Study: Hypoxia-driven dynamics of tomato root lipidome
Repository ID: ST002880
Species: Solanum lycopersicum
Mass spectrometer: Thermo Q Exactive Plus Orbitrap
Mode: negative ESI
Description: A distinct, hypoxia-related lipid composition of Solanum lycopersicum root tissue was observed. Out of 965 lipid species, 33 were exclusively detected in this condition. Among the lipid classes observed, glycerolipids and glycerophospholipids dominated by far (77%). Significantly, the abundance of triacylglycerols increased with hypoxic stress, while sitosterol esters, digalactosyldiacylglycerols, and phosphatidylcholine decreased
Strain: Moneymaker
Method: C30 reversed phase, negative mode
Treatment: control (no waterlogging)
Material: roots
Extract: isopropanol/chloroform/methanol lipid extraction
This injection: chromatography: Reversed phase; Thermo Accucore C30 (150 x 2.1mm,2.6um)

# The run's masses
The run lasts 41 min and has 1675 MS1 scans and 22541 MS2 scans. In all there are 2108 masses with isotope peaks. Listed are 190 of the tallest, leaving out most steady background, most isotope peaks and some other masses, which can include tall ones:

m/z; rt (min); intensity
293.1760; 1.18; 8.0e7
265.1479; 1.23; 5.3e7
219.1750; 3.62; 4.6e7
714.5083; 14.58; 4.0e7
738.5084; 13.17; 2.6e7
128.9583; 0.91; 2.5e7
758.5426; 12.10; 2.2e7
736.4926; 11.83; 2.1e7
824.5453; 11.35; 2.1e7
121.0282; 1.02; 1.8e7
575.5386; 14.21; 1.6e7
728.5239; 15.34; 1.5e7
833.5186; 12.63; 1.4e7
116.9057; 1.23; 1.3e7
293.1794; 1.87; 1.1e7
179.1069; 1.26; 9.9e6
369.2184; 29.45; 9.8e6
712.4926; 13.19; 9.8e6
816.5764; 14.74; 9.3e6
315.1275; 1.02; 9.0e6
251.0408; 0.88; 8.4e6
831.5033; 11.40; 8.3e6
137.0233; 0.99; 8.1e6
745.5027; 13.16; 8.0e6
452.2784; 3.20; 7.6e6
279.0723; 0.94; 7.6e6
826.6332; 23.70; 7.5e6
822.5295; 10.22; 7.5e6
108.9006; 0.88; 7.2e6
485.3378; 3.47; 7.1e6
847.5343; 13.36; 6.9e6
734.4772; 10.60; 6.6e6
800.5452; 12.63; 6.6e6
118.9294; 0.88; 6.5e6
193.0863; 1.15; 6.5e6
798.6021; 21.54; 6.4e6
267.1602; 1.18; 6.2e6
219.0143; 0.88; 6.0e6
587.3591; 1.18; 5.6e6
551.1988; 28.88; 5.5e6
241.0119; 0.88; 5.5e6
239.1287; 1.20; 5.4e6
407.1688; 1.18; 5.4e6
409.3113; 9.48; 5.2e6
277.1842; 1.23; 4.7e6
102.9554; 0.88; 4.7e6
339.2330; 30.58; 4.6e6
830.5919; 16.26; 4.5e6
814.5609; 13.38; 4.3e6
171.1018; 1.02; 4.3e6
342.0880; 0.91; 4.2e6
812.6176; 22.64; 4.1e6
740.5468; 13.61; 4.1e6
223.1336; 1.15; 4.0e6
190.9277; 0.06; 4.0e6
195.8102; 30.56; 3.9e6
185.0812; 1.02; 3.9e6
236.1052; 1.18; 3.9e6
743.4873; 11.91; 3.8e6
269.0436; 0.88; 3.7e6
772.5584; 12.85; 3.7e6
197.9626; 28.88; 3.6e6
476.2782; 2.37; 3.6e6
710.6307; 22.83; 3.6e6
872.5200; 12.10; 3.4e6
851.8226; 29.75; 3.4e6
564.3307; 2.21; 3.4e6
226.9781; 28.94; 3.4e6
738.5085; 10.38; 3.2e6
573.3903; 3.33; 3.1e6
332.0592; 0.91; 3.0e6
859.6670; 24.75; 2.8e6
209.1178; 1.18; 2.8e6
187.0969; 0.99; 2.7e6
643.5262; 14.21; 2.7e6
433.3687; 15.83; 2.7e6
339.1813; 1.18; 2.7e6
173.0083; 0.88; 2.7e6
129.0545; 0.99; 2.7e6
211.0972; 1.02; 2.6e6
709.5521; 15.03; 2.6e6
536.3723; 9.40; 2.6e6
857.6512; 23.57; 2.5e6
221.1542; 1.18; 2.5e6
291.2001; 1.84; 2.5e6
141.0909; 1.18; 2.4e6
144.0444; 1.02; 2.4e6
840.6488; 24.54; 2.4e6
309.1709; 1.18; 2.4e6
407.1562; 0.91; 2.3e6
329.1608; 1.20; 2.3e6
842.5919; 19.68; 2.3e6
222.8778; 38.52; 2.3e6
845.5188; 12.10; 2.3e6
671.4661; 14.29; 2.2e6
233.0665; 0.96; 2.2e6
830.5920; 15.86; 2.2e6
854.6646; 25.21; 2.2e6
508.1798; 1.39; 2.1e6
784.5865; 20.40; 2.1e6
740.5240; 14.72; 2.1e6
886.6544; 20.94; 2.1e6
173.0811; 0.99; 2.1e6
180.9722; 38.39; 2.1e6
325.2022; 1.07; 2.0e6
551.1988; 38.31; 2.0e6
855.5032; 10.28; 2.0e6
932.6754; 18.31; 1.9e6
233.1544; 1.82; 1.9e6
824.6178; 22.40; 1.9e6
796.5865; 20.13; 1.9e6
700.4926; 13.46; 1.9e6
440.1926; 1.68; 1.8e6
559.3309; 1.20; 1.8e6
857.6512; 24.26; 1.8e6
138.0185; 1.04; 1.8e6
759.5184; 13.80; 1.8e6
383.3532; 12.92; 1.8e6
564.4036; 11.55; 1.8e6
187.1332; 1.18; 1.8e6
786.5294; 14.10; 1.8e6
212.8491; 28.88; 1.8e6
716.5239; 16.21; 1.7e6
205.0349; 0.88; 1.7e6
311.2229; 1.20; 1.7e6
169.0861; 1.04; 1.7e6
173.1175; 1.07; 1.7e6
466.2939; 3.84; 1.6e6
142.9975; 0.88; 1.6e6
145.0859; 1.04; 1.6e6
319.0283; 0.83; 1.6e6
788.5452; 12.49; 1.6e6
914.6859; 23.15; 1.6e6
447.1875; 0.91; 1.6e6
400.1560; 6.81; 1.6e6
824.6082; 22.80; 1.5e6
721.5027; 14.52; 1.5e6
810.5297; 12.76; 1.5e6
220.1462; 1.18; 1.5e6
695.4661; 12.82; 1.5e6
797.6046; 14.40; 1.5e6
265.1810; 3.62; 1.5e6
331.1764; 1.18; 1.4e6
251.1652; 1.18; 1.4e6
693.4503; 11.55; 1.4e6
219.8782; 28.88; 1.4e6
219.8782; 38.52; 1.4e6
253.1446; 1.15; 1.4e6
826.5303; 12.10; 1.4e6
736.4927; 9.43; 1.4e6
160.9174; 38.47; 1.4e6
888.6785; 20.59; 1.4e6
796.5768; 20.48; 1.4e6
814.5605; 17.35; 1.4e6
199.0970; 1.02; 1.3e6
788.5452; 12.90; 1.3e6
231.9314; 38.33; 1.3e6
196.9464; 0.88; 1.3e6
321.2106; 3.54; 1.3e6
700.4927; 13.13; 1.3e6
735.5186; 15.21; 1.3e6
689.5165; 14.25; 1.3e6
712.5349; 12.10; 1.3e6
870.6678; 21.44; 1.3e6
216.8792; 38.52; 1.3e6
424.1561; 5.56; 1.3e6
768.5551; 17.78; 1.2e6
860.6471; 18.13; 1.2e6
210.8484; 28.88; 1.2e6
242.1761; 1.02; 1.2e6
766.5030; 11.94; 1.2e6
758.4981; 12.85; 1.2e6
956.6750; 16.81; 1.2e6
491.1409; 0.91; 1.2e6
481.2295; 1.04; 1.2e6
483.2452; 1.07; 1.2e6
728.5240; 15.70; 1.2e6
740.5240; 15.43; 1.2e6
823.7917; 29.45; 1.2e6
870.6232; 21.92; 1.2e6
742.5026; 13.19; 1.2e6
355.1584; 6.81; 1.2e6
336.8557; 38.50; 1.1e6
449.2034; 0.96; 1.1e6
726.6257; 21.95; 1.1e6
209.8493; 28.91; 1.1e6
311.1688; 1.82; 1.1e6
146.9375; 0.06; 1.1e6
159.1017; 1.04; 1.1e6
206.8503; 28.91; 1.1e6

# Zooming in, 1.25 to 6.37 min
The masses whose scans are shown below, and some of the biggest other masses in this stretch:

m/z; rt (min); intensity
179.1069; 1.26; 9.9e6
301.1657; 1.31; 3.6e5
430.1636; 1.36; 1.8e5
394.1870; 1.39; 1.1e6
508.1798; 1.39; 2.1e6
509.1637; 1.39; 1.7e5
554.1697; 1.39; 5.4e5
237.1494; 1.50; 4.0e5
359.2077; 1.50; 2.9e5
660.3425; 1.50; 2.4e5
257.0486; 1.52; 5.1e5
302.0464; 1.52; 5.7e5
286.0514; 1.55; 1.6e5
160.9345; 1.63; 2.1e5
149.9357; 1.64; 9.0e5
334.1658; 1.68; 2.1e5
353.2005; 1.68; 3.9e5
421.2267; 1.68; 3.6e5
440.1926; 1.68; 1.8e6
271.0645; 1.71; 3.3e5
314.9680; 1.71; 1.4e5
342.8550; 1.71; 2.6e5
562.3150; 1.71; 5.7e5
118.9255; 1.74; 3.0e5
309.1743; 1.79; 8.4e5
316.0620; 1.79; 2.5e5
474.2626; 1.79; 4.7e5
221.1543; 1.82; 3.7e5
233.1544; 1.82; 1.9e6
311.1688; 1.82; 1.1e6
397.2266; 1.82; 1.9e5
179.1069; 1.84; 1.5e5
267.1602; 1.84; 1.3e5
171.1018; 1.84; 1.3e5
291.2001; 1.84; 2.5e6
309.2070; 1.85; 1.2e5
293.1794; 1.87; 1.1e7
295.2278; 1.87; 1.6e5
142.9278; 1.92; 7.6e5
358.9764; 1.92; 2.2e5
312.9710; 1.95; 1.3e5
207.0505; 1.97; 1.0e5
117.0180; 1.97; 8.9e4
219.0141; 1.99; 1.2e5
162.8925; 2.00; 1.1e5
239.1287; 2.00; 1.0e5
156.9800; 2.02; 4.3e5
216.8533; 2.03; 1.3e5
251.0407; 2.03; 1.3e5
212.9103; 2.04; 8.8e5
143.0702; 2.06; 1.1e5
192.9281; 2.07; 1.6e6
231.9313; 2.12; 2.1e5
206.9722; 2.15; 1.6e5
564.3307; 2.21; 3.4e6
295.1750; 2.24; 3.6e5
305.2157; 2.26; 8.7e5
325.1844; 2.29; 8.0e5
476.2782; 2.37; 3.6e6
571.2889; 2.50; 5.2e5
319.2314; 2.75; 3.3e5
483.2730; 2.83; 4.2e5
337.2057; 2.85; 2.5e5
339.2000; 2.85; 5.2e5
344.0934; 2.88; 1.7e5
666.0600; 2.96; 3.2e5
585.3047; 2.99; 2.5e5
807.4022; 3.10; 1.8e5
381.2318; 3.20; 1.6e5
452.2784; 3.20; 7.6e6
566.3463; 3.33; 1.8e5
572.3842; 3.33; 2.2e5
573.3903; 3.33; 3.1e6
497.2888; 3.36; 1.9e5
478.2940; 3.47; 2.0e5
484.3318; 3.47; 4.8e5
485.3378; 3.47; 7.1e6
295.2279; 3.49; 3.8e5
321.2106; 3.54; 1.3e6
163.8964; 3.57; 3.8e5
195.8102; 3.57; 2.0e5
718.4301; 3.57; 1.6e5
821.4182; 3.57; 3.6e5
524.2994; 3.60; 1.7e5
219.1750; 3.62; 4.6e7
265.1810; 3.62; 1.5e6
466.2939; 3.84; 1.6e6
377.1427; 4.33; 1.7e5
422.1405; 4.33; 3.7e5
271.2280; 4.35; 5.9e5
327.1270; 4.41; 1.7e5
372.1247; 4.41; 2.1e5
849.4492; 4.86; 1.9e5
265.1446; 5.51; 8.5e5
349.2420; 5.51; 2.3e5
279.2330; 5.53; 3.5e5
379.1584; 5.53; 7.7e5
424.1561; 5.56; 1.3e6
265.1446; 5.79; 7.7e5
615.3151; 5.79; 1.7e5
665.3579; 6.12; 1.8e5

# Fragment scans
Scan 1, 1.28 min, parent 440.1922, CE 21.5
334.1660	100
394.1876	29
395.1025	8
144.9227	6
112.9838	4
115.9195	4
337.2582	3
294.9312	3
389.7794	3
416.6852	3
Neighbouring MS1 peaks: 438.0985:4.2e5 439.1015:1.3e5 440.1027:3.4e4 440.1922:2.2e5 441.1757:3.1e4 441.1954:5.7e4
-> Composition C21H30NO9-; not identified further. A better scan would help confirm this.
Assigned peaks:
  394.1876 C20H28NO7- (CH2O2 lost)
  334.1660 C18H24NO5-

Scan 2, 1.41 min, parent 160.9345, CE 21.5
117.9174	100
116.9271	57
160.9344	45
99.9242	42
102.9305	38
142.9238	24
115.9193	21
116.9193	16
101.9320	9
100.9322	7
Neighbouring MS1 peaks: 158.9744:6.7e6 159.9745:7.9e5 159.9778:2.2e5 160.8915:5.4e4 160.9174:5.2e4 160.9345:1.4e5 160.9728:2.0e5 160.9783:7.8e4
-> Likely inorganic or metal-containing ion. The spectrum may be mixed.

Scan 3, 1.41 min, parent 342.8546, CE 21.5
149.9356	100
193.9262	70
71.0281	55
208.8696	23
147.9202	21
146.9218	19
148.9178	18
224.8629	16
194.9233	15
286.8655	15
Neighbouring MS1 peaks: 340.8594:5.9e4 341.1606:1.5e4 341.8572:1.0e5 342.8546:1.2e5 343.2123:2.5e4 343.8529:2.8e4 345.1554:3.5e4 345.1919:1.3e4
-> Likely inorganic or metal-containing ion.

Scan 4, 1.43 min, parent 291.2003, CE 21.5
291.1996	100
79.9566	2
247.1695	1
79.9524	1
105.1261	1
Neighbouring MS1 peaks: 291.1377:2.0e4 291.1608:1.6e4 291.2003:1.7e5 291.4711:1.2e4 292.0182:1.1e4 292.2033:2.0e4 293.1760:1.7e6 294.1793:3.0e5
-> Ion formula probably C15H31O3S-. A better scan would help confirm this.

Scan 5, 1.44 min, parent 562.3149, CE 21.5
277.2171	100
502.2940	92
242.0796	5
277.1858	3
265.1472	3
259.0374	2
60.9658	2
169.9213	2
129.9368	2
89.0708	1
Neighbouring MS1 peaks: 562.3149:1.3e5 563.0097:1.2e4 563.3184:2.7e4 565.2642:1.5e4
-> lysophosphatidylcholine; LPC 18:3; C26H48NO7P; [M+HCOO]-.
Assigned peaks:
  502.2940 C25H45NO7P- (C2H4O2 lost)
  277.2171 C18H29O2-
  242.0796 C7H17NO6P-

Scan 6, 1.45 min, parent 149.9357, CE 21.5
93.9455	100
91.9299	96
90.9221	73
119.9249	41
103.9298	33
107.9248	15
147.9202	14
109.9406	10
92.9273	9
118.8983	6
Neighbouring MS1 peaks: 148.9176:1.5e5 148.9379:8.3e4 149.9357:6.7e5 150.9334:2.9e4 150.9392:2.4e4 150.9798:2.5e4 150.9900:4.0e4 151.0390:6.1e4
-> Likely inorganic or metal-containing ion.

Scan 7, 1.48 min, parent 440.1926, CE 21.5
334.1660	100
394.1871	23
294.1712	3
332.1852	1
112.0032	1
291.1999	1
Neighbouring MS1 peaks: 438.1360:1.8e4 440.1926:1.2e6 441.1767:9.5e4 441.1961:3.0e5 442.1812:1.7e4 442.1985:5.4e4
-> Composition C21H30NO9-; not identified further.
Assigned peaks:
  394.1871 C20H28NO7- (CH2O2 lost)
  334.1660 C18H24NO5-

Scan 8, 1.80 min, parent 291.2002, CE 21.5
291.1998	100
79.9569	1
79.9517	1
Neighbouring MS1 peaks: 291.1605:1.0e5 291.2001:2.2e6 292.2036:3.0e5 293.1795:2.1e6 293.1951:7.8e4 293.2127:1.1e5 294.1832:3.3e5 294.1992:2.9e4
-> C15H31O3S-; most likely C15H32O3S as [M-H]-. No structure assigned. Likely class: Organic sulfonic acids and derivatives.
Structure candidates for C15H32O3S [M-H]-, most likely first:
  pentadecane-1-sulfonic acid, CCCCCCCCCCCCCCCS(=O)(=O)O 26%
  pentadecane-4-sulfonic acid, CCCCCCCCCCCC(CCC)S(=O)(=O)O 3%
  other 71%

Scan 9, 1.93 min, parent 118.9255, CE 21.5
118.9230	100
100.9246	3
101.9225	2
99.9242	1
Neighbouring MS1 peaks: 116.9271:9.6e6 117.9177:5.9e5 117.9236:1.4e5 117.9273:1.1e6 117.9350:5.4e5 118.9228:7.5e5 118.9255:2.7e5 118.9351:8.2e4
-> Likely inorganic or metal-containing ion.

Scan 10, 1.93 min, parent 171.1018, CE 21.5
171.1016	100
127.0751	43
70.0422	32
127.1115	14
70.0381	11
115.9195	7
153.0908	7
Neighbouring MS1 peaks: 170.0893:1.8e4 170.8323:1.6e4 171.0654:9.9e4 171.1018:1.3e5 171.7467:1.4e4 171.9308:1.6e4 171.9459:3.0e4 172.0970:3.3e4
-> Neutral losses: H2O to 153.0908, CO2 to 127.1115.

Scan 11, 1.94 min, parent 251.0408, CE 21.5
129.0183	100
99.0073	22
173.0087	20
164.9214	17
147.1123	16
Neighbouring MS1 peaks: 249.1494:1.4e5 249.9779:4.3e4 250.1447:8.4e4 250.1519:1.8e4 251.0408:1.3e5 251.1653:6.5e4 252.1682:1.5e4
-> Composition C8H11O9-; not identified further. A better scan would help confirm this.
Assigned peaks:
  173.0087 C6H5O6- (C2H6O3 lost)
  129.0183 C5H5O4-

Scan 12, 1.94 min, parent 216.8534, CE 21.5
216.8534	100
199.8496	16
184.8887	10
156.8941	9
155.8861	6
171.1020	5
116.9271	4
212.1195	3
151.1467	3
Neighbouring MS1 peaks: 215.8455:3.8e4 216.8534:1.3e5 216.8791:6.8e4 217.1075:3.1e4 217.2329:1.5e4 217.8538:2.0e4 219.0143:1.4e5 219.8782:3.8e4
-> Likely inorganic or metal-containing ion.

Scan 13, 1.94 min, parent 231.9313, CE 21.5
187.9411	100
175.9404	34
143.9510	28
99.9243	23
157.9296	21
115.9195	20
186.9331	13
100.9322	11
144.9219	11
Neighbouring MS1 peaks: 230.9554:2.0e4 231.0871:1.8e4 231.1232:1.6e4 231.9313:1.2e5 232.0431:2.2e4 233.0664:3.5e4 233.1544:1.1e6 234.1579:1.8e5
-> Likely inorganic or metal-containing ion.

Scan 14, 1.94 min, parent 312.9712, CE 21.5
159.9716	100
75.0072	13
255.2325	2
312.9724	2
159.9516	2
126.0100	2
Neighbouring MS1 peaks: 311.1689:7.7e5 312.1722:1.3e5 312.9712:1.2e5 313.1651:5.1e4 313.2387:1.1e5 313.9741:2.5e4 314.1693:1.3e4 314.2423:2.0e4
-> Likely Triclocarban, O=C(Nc1ccc(Cl)cc1)Nc1ccc(Cl)c(Cl)c1 (C13H9Cl3N2O, [M-H]-). Likely class: Benzene and substituted derivatives. The spectrum may be mixed.
Assigned peaks:
  312.9724 C13H8Cl3N2O- (precursor)
  159.9716 C6H4Cl2N- (piece *Nc1ccc(Cl)c(Cl)c1)
Structure candidates for C13H9Cl3N2O [M-H]-, most likely first:
  Triclocarban, O=C(Nc1ccc(Cl)cc1)Nc1ccc(Cl)c(Cl)c1 87%
  other 13%

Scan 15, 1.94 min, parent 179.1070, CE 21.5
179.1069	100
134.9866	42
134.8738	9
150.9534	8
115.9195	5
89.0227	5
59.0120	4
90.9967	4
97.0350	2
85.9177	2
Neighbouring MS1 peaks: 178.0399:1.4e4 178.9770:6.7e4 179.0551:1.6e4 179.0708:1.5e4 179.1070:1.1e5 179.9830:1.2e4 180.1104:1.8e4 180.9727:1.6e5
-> Likely inorganic or metal-containing ion.

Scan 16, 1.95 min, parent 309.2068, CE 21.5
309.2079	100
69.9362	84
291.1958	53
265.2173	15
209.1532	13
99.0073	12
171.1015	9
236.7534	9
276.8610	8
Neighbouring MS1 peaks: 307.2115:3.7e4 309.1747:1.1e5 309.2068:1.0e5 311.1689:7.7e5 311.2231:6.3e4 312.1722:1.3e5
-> Composition C18H29O4-; not identified further. A better scan would help confirm this. The spectrum may be mixed.

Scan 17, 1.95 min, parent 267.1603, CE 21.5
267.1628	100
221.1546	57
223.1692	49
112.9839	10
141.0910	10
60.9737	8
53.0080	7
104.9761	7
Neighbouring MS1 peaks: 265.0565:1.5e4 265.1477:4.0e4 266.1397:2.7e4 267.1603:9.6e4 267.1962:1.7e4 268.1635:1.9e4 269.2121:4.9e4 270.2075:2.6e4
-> Neutral losses: CO2 to 223.1692, CH2O2 to 221.1546.

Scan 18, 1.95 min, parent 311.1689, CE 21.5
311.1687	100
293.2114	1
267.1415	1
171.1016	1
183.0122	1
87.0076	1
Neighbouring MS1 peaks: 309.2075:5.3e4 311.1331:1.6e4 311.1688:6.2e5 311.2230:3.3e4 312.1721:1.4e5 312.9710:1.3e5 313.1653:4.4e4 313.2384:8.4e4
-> C17H27O3S-; most likely C17H28O3S as [M-H]-. No structure assigned. Likely class: Benzene and substituted derivatives.
Assigned peaks:
  311.1687 C17H27O3S- (precursor)
  267.1415 C15H23O2S- (C2H4O lost)
  183.0122 C8H7O3S-
  171.1016 C9H15O3-

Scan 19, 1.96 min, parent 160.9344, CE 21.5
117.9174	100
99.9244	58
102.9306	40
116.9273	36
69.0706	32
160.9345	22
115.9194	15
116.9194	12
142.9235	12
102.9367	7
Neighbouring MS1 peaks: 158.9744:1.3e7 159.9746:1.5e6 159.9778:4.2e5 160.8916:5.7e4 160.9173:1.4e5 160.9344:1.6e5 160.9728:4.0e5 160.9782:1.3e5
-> Likely inorganic or metal-containing ion. The spectrum may be mixed.

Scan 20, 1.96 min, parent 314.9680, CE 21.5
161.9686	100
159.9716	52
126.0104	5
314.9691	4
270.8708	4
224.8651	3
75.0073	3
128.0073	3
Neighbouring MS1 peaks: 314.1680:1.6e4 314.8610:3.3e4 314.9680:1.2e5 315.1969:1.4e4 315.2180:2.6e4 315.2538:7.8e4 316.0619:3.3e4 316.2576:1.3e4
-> Composition C13H8Cl3N2O-; not identified further. What was isolated is the M+2 isotope of that ion. The spectrum may be mixed.

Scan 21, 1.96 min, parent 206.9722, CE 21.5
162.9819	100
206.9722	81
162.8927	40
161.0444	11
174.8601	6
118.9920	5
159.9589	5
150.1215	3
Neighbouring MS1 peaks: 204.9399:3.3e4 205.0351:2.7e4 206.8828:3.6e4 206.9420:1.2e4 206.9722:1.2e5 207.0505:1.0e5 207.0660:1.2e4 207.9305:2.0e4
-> Likely inorganic or metal-containing ion. The spectrum may be mixed.

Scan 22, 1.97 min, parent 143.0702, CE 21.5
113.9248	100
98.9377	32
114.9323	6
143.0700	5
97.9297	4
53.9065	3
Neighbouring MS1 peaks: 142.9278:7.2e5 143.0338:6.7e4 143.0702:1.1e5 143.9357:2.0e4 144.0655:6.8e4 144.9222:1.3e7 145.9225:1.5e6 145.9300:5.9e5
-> Likely inorganic or metal-containing ion. The spectrum may be mixed.

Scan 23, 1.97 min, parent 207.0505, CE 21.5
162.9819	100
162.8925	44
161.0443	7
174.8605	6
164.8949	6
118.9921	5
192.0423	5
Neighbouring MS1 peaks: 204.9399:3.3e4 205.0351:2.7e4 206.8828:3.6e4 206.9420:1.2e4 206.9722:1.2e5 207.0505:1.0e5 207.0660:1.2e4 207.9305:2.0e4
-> Likely inorganic or metal-containing ion. The spectrum may be mixed.

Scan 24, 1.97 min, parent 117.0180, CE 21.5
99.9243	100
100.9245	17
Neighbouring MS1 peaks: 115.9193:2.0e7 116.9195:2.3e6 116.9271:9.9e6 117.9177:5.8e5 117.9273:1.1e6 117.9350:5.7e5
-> Likely inorganic or metal-containing ion. A better scan would help confirm this. The spectrum may be mixed.

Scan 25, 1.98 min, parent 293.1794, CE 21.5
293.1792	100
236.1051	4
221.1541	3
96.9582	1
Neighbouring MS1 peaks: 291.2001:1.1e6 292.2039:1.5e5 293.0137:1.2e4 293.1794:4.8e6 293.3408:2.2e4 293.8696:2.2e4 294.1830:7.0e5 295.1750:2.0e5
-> [M-H]- of C14H30O4S; probably Myristyl sulfate, CCCCCCCCCCCCCCOS(=O)(=O)O or a near isomer.

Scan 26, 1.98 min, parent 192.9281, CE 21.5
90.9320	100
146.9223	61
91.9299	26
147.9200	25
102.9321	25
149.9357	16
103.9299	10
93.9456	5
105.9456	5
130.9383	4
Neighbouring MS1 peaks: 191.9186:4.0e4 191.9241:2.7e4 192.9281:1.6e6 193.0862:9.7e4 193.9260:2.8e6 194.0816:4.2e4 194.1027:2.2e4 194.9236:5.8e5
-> Likely inorganic or metal-containing ion.

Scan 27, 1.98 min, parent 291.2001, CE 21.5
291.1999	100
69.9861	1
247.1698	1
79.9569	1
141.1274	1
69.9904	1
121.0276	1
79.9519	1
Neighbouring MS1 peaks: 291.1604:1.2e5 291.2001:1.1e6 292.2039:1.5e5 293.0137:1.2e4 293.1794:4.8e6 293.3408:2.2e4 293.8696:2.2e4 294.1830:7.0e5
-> Ion formula probably C15H31O3S-.

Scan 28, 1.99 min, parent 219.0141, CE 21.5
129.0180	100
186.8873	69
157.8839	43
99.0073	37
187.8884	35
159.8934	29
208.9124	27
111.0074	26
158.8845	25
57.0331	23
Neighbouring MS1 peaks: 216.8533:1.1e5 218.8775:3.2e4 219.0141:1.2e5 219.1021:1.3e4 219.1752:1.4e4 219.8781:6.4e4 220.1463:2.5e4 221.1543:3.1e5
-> Likely inorganic or metal-containing ion.

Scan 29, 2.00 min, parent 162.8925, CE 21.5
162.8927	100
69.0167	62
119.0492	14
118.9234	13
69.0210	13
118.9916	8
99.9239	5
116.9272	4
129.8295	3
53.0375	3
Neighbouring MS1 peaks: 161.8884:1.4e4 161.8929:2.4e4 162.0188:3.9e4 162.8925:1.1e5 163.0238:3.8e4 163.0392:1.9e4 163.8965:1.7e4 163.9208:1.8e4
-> Likely inorganic or metal-containing ion. A better scan would help confirm this.

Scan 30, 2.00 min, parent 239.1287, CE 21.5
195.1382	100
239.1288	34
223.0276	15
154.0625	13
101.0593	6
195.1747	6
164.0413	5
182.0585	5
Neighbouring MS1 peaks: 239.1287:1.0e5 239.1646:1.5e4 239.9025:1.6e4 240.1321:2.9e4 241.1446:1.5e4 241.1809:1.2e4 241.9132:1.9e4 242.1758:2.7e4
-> Ion formula probably C13H19O4-. A better scan would help confirm this.
Assigned peaks:
  239.1288 C13H19O4- (precursor)
  195.1382 C12H19O2- (CO2 lost)

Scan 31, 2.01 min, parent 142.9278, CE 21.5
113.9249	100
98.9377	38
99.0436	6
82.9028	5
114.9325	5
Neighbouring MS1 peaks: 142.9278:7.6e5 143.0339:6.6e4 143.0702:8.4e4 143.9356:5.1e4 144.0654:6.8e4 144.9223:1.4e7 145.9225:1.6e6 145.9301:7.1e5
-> Likely inorganic or metal-containing ion.

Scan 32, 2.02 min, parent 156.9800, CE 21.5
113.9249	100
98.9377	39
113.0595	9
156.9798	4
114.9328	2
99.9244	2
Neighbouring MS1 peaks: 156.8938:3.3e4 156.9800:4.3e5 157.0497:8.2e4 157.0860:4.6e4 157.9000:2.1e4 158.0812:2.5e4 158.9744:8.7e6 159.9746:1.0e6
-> Likely inorganic or metal-containing ion.

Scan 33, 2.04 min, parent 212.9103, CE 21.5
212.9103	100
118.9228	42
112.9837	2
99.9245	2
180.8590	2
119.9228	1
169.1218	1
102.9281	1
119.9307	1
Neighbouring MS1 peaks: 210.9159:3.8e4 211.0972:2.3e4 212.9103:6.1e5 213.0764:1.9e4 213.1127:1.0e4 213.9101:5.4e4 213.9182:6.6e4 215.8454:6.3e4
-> Likely inorganic or metal-containing ion.

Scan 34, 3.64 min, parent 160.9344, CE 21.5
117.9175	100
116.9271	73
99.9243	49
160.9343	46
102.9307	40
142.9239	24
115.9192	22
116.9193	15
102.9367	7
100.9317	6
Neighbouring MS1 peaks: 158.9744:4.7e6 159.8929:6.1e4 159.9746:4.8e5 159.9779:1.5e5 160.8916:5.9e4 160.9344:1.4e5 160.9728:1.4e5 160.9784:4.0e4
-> Likely inorganic or metal-containing ion. The spectrum may be mixed.

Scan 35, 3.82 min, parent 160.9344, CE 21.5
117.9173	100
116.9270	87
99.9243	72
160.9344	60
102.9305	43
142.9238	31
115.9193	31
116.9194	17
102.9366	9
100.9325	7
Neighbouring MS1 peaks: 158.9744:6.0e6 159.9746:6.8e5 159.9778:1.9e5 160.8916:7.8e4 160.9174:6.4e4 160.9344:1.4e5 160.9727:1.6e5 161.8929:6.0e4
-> Likely inorganic or metal-containing ion. The spectrum may be mixed.

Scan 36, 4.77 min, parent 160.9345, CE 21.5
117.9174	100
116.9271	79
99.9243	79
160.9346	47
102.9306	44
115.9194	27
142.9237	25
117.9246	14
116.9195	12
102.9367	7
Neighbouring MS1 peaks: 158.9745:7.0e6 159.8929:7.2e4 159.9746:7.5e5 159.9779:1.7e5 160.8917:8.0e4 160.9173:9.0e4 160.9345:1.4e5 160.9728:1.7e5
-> Likely inorganic or metal-containing ion. The spectrum may be mixed.

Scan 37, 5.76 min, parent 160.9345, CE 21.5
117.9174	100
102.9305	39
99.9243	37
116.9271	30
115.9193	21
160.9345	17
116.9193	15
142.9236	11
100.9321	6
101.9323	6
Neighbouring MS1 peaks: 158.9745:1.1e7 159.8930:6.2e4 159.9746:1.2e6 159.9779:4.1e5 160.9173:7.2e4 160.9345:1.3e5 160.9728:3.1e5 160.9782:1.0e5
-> Likely inorganic or metal-containing ion. The spectrum may be mixed.

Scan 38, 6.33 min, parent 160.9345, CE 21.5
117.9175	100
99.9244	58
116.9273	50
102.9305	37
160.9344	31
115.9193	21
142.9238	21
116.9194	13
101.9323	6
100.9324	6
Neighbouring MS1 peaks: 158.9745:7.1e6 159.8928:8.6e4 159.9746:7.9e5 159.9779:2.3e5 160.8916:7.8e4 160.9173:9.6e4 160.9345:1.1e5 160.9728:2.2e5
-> Likely inorganic or metal-containing ion. The spectrum may be mixed.

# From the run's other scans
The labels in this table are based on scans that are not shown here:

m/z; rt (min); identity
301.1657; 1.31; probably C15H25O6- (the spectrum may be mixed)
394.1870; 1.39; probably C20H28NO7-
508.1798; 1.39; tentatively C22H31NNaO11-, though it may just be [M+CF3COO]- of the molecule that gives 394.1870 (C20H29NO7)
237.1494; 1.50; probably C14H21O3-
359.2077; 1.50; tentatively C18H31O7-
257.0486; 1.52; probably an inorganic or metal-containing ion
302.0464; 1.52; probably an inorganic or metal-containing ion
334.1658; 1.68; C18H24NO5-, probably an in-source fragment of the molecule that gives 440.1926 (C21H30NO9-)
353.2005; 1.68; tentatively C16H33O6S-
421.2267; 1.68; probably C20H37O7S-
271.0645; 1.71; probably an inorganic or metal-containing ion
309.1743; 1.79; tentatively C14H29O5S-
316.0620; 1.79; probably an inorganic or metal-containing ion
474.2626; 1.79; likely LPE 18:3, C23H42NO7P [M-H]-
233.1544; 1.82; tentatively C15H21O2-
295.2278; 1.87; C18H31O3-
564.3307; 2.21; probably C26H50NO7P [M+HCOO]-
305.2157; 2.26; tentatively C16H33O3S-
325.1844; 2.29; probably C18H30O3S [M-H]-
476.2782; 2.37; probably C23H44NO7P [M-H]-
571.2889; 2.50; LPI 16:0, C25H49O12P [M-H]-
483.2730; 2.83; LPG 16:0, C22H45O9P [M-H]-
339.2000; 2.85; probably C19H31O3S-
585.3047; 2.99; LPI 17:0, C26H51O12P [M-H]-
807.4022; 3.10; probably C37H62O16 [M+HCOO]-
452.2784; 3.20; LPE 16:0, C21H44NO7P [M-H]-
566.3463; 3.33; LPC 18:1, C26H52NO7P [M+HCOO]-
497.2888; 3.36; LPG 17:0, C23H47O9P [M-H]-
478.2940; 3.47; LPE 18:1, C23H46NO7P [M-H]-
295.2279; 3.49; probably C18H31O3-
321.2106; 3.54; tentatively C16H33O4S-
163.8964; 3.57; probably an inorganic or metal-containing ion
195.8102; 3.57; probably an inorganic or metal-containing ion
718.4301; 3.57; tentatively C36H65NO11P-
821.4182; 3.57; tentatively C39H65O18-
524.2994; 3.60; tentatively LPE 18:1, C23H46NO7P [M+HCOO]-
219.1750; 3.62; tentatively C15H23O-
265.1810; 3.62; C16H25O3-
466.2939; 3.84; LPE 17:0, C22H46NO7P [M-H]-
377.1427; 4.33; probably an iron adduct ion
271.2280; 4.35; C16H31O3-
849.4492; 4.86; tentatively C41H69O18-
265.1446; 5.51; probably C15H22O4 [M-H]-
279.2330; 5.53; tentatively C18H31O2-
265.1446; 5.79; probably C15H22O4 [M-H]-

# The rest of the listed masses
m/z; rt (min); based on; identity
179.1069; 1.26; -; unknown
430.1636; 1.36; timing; probably [M+Cl]- of the molecule that gives 394.1870 (C20H29NO7)
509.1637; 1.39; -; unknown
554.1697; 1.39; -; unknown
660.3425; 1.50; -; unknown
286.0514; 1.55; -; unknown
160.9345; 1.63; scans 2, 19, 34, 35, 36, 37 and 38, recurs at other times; probably an inorganic or metal-containing ion (perhaps background, or a peak's tail)
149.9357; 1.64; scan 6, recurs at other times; probably an inorganic or metal-containing ion (perhaps background, or a peak's tail)
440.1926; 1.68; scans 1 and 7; probably C21H30NO9-
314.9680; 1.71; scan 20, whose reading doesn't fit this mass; unknown
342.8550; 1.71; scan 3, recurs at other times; probably an inorganic or metal-containing ion (perhaps background, or a peak's tail)
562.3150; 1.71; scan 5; LPC 18:3, C26H48NO7P [M+HCOO]-
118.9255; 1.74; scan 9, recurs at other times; probably an inorganic or metal-containing ion (perhaps background, or a peak's tail)
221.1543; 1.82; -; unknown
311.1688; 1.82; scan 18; probably C17H28O3S [M-H]-
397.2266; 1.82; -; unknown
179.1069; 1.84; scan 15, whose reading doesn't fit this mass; unknown
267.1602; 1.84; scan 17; unknown
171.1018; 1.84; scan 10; unknown
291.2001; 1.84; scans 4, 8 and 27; probably C15H32O3S [M-H]-
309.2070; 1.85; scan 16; probably C18H29O4- (the spectrum may be mixed)
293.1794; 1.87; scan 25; likely Myristyl sulfate or an isomer, C14H30O4S [M-H]-, usually a lab contaminant
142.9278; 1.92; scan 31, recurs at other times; probably an inorganic or metal-containing ion (perhaps background, or a peak's tail)
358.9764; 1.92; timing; probably [M+HCOO]- of the molecule that gives 312.9710 (likely Triclocarban), usually a lab contaminant
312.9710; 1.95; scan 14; likely Triclocarban, C13H9Cl3N2O [M-H]- (the spectrum may be mixed), usually a lab contaminant
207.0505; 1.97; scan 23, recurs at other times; probably an inorganic or metal-containing ion (perhaps background, or a peak's tail)
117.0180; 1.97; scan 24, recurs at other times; probably an inorganic or metal-containing ion (perhaps background, or a peak's tail)
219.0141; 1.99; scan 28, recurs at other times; probably an inorganic or metal-containing ion (perhaps background, or a peak's tail)
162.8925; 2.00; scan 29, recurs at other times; probably an inorganic or metal-containing ion (perhaps background, or a peak's tail)
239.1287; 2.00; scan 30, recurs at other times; tentatively C13H19O4- (perhaps background, or a peak's tail)
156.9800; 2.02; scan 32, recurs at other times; probably an inorganic or metal-containing ion (perhaps background, or a peak's tail)
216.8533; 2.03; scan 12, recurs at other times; probably an inorganic or metal-containing ion (perhaps background, or a peak's tail)
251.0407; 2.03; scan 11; probably C8H11O9-
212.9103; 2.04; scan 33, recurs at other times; probably an inorganic or metal-containing ion (perhaps background, or a peak's tail)
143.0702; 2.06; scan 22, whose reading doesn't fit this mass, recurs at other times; unknown (perhaps background, or a peak's tail)
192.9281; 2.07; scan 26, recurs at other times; probably an inorganic or metal-containing ion (perhaps background, or a peak's tail)
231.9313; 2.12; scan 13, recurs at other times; probably an inorganic or metal-containing ion (perhaps background, or a peak's tail)
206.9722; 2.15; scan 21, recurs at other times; probably an inorganic or metal-containing ion (perhaps background, or a peak's tail)
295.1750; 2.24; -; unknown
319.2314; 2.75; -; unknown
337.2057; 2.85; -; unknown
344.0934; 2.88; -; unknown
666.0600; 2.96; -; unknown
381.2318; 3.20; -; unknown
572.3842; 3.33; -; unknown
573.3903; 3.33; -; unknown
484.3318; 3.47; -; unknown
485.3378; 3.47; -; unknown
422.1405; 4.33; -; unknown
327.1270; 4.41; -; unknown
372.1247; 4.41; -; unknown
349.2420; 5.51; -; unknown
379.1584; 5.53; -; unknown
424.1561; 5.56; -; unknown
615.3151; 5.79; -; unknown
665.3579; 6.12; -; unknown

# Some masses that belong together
- At 1.39 min, 2 masses probably come from one molecule, C20H29NO7: 394.1870 [M-H]- and 430.1636 [M+Cl]-.
- At 1.95 min, 2 masses probably come from one molecule, likely Triclocarban (C13H9Cl3N2O), usually a lab contaminant: 312.9710 [M-H]- and 358.9764 [M+HCOO]-.